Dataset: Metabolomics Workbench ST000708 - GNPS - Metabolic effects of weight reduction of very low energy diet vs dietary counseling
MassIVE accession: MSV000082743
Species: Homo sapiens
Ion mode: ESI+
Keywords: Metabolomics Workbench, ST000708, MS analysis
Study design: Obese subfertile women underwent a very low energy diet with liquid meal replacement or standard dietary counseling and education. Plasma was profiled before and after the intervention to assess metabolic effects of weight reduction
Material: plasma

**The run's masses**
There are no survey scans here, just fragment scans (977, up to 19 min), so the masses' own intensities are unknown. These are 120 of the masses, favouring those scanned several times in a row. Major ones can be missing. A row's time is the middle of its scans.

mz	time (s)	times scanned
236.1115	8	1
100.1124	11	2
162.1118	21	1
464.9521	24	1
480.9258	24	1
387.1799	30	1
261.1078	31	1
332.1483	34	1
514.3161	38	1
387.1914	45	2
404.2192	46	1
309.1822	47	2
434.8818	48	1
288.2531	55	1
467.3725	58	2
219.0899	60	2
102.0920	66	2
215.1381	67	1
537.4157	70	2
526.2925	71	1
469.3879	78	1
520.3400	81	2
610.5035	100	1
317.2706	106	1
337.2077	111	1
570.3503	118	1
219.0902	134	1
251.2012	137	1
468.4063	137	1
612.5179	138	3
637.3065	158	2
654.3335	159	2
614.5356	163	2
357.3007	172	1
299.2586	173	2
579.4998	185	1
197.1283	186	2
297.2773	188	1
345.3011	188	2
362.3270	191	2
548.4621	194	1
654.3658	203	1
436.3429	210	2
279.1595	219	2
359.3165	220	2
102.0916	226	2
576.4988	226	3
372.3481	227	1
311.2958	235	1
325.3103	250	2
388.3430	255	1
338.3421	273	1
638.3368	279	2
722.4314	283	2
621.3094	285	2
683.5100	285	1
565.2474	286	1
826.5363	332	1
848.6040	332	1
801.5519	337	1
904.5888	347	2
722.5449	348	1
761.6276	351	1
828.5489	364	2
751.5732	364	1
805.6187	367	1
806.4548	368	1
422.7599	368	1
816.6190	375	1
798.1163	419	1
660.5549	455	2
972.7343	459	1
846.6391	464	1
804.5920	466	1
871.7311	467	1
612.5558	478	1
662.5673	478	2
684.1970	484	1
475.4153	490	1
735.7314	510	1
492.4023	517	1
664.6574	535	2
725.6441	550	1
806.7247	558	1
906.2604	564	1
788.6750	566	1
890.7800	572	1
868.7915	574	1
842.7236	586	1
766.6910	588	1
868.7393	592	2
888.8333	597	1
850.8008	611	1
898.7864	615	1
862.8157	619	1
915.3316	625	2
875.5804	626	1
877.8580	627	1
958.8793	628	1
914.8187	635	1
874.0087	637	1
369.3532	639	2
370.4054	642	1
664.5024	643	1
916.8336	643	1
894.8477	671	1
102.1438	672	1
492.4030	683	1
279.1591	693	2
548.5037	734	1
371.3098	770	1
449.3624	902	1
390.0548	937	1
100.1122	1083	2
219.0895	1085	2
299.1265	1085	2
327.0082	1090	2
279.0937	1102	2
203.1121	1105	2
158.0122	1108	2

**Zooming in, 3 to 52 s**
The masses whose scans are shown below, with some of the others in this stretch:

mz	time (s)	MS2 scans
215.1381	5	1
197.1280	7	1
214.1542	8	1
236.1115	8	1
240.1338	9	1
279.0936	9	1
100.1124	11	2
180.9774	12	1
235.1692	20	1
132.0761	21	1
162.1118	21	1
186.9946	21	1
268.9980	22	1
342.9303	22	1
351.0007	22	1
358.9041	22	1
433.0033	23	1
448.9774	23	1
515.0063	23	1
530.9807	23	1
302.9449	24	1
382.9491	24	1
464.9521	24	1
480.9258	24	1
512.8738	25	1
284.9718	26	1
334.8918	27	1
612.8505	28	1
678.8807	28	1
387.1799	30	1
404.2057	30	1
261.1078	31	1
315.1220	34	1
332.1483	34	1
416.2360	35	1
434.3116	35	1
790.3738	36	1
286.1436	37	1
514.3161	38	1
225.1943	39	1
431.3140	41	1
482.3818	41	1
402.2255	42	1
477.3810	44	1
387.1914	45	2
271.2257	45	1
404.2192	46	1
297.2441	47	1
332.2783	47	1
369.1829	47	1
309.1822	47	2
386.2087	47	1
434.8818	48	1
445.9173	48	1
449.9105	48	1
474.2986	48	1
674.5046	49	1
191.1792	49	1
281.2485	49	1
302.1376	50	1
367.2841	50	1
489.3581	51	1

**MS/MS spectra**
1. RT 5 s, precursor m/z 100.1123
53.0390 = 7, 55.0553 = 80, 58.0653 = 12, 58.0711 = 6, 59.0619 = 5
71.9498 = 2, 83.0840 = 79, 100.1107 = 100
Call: Losses from the precursor: C3H6 to 58.0653, C2H7N to 55.0553. Small ions: 58.0653 C3H8N+, 55.0553 C4H7+.

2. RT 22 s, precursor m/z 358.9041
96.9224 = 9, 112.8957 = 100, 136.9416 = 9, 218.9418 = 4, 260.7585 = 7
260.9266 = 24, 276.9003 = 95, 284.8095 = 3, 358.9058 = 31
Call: Likely inorganic or metal-containing ion. Estimated probability 0.80.

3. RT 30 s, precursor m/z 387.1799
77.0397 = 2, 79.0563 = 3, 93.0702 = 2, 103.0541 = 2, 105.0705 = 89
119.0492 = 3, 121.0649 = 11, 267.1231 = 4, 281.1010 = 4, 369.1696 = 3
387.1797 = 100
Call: Ion formula C22H27O6+; adduct and structure open. Estimated probability 0.99.
Peak formulas, by exact mass: 387.1797 = C22H27O6+ precursor; 281.1010 = C14H17O6+; 121.0649 = C8H9O+; 105.0705 = C8H9+

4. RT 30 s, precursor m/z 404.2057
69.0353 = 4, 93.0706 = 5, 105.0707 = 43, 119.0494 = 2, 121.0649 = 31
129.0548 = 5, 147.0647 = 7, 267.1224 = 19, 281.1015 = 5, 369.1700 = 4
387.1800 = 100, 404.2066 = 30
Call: Ion C22H30NO6+, likely [M+NH4]+ of C22H26O6; structure open. Estimated probability 0.99.
Structure candidates for C22H26O6 [M+NH4]+, most likely first: Cc1ccc(C2OC3COC(c4ccc(C)cc4)OC3C(C(O)CO)O2)cc1 (47%); Cc1cccc(C2OC3COC(c4cccc(C)c4)OC3C(C(O)CO)O2)c1 (6%); Cc1ccccc1C1OC2COC(c3ccccc3C)OC2C(C(O)CO)O1 (5%); Cc1ccc(C2OCC(C3OC(c4ccc(C)cc4)OC3C(O)CO)O2)cc1 (4%); none of these (38%)
Peak formulas, by exact mass: 404.2066 = C22H30NO6+ precursor; 387.1800 = C22H27O6+ (NH3 lost); 369.1700 = C22H25O5+ (H2O + NH3 lost); 281.1015 = C14H17O6+; 267.1224 = C14H19O5+; 147.0647 = C6H11O4+; 129.0548 = C6H9O3+; 121.0649 = C8H9O+; 105.0707 = C8H9+; 93.0706 = C7H9+

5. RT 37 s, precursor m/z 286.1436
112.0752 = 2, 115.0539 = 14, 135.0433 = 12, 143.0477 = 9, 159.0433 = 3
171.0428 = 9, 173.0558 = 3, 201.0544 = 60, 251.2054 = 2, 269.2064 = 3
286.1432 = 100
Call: [M+H]+, C17H19NO3, c12ccc(C=CC=CC(=O)N3CCCCC3)cc1OCO2, Piperine [level 2]. (Alkaloids and derivatives).
Peak formulas, by exact mass: 286.1432 = C17H20NO3+ precursor; 201.0544 = C12H9O3+ from *C(=O)C=CC=Cc1ccc2c(c1)OCO2; 159.0433 = C10H7O2+; 135.0433 = C8H7O2+; 115.0539 = C9H7+; 112.0752 = C6H10NO+ from *C(=O)N1CCCCC1

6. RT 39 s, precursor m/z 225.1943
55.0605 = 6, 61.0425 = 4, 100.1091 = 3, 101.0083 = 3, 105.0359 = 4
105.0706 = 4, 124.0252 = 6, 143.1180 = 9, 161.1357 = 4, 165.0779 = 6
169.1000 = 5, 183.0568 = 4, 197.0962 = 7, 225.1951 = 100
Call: No annotation.

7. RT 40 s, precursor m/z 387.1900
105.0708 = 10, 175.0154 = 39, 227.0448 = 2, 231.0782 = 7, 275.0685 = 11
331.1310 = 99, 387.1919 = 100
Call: Tentative composition C21H27N2O5+. A better scan would help confirm this. Estimated probability 0.73.
Peak formulas, by exact mass: 387.1919 = C21H27N2O5+ precursor; 331.1310 = C17H19N2O5+ (C4H8 lost); 231.0782 = C12H11N2O3+; 105.0708 = C8H9+

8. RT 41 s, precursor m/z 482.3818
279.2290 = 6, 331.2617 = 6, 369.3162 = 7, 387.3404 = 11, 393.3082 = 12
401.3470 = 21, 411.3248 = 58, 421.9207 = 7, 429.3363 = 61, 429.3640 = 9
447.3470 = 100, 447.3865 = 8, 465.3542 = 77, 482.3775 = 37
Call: Losses from the precursor: NH3 to 465.3542, H2O + NH3 to 447.3470.

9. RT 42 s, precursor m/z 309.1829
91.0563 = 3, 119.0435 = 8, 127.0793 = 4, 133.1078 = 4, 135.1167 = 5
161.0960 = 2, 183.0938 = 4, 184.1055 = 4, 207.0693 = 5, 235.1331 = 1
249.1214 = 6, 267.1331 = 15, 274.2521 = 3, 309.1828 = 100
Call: Small ions: 135.1167 C10H15+.

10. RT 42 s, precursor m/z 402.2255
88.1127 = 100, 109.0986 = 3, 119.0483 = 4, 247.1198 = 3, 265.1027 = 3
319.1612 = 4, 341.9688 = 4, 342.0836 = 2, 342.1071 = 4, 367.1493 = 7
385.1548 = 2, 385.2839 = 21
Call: Small ions: 88.1127 C5H14N+. Formula candidates: C23H32NO5+ 0.10.

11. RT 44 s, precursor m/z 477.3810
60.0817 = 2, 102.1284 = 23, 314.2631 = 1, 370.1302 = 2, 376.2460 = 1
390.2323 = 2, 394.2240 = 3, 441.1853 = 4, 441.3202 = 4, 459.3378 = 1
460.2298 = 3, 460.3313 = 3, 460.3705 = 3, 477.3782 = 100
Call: Small ions: 102.1284 C6H16N+, 60.0817 C3H10N+.

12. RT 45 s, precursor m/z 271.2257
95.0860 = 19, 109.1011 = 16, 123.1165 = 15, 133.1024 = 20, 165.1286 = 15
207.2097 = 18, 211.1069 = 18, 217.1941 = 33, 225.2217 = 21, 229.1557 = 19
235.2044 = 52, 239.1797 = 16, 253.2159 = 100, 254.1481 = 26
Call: Tentative composition C16H31O3+. Estimated probability 0.80.
Structure candidates for C16H30O3 [M+H]+, most likely first: 8-Oxohexadecanoic acid, CCCCCCCCC(=O)CCCCCCC(=O)O (21%); none of these (79%)
Peak formulas, by exact mass: 253.2159 = C16H29O2+ (H2O lost); 235.2044 = C16H27O+ (2 H2O lost); 225.2217 = C15H29O+ (CH2O2 lost); 217.1941 = C16H25+ (3 H2O lost); 207.2097 = C15H27+ (CH2O2 + H2O lost); 133.1024 = C10H13+; 123.1165 = C9H15+; 109.1011 = C8H13+; 95.0860 = C7H11+

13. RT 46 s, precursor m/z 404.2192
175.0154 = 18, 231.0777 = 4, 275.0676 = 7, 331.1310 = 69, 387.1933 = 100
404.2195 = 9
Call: Likely metal adduct ion. Estimated probability 0.57.

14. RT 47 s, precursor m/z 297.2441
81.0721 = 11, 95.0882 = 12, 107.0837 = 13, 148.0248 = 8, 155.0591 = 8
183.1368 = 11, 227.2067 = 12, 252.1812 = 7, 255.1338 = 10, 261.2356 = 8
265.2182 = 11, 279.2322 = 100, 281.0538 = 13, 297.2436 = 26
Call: Tentative composition C18H33O3+. Estimated probability 0.66.
Peak formulas, by exact mass: 297.2436 = C18H33O3+ precursor; 279.2322 = C18H31O2+ (H2O lost); 265.2182 = C17H29O2+ (CH4O lost)

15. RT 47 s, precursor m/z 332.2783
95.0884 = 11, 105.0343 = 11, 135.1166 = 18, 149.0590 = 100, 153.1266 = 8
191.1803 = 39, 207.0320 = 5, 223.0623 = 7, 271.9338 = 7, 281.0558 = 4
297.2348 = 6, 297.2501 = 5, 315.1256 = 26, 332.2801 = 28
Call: Tentative composition C18H38NO4+. A better scan would help confirm this.

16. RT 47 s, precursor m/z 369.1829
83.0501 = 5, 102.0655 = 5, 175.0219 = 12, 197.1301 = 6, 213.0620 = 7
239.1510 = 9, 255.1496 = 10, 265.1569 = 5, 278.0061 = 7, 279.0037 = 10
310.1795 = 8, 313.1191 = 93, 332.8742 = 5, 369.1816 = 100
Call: Tentative composition C21H25N2O4+. A better scan would help confirm this. Estimated probability 0.69.
Peak formulas, by exact mass: 369.1816 = C21H25N2O4+ precursor; 313.1191 = C17H17N2O4+ (C4H8 lost); 310.1795 = C20H24NO2+ (CHNO2 lost); 255.1496 = C16H19N2O+; 83.0501 = C5H7O+

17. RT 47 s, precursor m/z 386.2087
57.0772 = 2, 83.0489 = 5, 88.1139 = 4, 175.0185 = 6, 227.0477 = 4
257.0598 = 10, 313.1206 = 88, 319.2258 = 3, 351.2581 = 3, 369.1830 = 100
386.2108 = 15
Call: Tentative composition C19H33NO5P+. Estimated probability 0.57.
Peak formulas, by exact mass: 386.2108 = C19H33NO5P+ precursor; 369.1830 = C19H30O5P+ (NH3 lost); 313.1206 = C15H22O5P+ (C4H11N lost); 227.0477 = C10H12O4P+; 83.0489 = C5H7O+

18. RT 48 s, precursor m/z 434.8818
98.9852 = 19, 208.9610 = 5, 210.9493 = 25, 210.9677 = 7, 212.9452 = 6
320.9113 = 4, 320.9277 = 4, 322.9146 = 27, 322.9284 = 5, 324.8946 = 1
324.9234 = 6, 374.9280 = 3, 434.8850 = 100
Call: Likely inorganic or metal-containing ion. Estimated probability 0.80.

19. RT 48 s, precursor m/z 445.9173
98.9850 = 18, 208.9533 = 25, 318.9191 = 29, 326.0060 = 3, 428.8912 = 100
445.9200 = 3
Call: [M+NH4]+ of C9H15Cl6O4P, probably Tris(1,3-dichloro-2-propyl) phosphate, O=P(OC(CCl)CCl)(OC(CCl)CCl)OC(CCl)CCl. Estimated probability 0.74.
Structure candidates for C9H15Cl6O4P [M+NH4]+, most likely first: Tris(1,3-dichloro-2-propyl) phosphate, O=P(OC(CCl)CCl)(OC(CCl)CCl)OC(CCl)CCl (74%); tris(2,3-dichloropropyl) phosphate, O=P(OCC(Cl)CCl)(OCC(Cl)CCl)OCC(Cl)CCl (7%); none of these (19%)
Peak formulas, by exact mass: 445.9200 = C9H19Cl6NO4P+ precursor; 428.8912 = C9H16Cl6O4P+ (NH3 lost); 208.9533 = C3H8Cl2O4P+

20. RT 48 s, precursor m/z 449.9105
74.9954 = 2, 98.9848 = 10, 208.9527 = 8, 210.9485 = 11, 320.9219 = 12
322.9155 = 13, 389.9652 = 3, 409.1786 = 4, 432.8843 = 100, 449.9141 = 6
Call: Likely inorganic or metal-containing ion. Estimated probability 0.80.

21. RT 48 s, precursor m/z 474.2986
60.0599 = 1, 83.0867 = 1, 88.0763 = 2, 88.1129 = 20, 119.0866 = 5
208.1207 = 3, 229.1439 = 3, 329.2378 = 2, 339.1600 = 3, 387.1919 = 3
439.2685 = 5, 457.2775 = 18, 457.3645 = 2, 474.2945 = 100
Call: Small ions: 119.0866 C9H11+, 88.1129 C5H14N+, 88.0763 C4H10NO+.

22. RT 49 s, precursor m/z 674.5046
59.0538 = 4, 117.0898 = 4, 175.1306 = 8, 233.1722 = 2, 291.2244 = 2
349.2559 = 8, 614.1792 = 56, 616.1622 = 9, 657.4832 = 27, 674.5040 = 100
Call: Tentative composition C33H72NO12+.

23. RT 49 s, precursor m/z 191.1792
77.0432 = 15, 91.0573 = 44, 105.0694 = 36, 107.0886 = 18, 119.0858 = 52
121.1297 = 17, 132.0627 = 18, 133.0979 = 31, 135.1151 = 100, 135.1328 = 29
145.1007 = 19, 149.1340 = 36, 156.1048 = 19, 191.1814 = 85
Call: Small ions: 119.0858 C9H11+, 105.0694 C8H9+.

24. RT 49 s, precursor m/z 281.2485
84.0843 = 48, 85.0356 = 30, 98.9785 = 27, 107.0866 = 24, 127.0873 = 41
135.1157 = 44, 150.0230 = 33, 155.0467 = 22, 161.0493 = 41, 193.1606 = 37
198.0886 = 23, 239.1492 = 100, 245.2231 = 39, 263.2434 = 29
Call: Small ions: 107.0866 C8H11+.

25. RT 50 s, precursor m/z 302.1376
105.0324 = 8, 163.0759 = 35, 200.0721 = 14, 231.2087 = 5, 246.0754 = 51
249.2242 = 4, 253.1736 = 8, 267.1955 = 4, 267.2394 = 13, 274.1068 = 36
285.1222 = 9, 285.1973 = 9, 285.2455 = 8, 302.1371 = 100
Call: Losses from the precursor: C2H4 to 274.1068, C4H8 to 246.0754. Formula candidates: C17H20NO4+ 0.52. The first would be C17H19NO4 as [M+H]+. If C17H20NO4+: assigned product ions: 274.1068 C15H16NO4+, 246.0754 C13H12NO4+, 200.0721 C12H10NO2+, 163.0759 C10H11O2+.

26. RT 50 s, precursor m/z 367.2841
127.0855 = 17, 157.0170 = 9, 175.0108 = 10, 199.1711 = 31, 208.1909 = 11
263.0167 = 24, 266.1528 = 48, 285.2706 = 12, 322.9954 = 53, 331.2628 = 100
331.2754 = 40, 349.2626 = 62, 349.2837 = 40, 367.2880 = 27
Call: Tentative composition C22H39O4+.

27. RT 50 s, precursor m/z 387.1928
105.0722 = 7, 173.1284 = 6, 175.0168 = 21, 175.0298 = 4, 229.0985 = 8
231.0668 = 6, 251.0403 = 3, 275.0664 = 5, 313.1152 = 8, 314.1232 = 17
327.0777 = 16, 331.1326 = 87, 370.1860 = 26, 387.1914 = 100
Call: Tentative composition C21H27N2O5+. A better scan would help confirm this.

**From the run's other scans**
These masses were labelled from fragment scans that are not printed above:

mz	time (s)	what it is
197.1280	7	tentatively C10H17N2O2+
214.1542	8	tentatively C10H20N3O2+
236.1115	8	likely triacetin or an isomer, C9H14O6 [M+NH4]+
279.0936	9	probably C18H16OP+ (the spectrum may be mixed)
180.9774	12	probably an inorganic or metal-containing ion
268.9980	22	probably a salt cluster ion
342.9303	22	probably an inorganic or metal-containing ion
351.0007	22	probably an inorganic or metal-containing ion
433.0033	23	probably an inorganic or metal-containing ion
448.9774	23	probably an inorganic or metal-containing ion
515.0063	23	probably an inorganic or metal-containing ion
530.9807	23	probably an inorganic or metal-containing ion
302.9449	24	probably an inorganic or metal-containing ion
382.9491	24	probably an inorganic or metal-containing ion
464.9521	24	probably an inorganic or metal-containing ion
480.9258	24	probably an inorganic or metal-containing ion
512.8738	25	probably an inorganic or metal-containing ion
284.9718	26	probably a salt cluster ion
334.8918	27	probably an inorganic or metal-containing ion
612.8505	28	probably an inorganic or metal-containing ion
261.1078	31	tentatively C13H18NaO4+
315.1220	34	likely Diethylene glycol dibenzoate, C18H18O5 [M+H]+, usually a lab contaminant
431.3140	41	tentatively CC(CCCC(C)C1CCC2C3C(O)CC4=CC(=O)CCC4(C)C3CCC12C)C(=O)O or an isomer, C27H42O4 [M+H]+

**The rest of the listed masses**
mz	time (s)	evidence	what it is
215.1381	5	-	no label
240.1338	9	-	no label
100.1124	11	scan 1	no label
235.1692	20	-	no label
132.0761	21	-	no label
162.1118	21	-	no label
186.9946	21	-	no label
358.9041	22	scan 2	probably an inorganic or metal-containing ion
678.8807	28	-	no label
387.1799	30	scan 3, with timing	probably [M+H]+ of the molecule that gives 404.2057 (C22H26O6)
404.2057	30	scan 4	probably C22H26O6 [M+NH4]+
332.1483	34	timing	probably [M+NH4]+ of the molecule that gives 315.1220 (likely Diethylene glycol dibenzoate), usually a lab contaminant
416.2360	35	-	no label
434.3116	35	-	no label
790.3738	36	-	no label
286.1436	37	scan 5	putatively Piperine, C17H19NO3 [M+H]+
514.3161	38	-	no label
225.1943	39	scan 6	no label
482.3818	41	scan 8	no label
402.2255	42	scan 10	no label
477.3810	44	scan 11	no label
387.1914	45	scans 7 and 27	tentatively C21H27N2O5+
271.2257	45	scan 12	tentatively C16H31O3+
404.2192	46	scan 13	probably a metal adduct ion
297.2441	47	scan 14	tentatively C18H33O3+
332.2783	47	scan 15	tentatively C18H38NO4+
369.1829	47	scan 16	tentatively C21H25N2O4+
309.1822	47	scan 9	no label
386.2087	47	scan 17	tentatively C19H33NO5P+
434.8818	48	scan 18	probably an inorganic or metal-containing ion
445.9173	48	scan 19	likely Tris(1,3-dichloro-2-propyl) phosphate, C9H15Cl6O4P [M+NH4]+, usually a lab contaminant
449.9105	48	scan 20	probably an inorganic or metal-containing ion
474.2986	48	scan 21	no label
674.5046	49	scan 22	tentatively C33H72NO12+
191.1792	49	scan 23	no label
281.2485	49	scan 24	no label
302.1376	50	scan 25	no label
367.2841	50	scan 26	tentatively C22H39O4+
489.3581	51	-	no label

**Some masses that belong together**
- At 30 s, 2 masses probably come from one molecule, C22H26O6: 404.2057 [M+NH4]+ and 387.1799 [M+H]+.
- At 34 s, 2 masses probably come from one molecule, likely Diethylene glycol dibenzoate (C18H18O5), usually a lab contaminant: 315.1220 [M+H]+ and 332.1483 [M+NH4]+.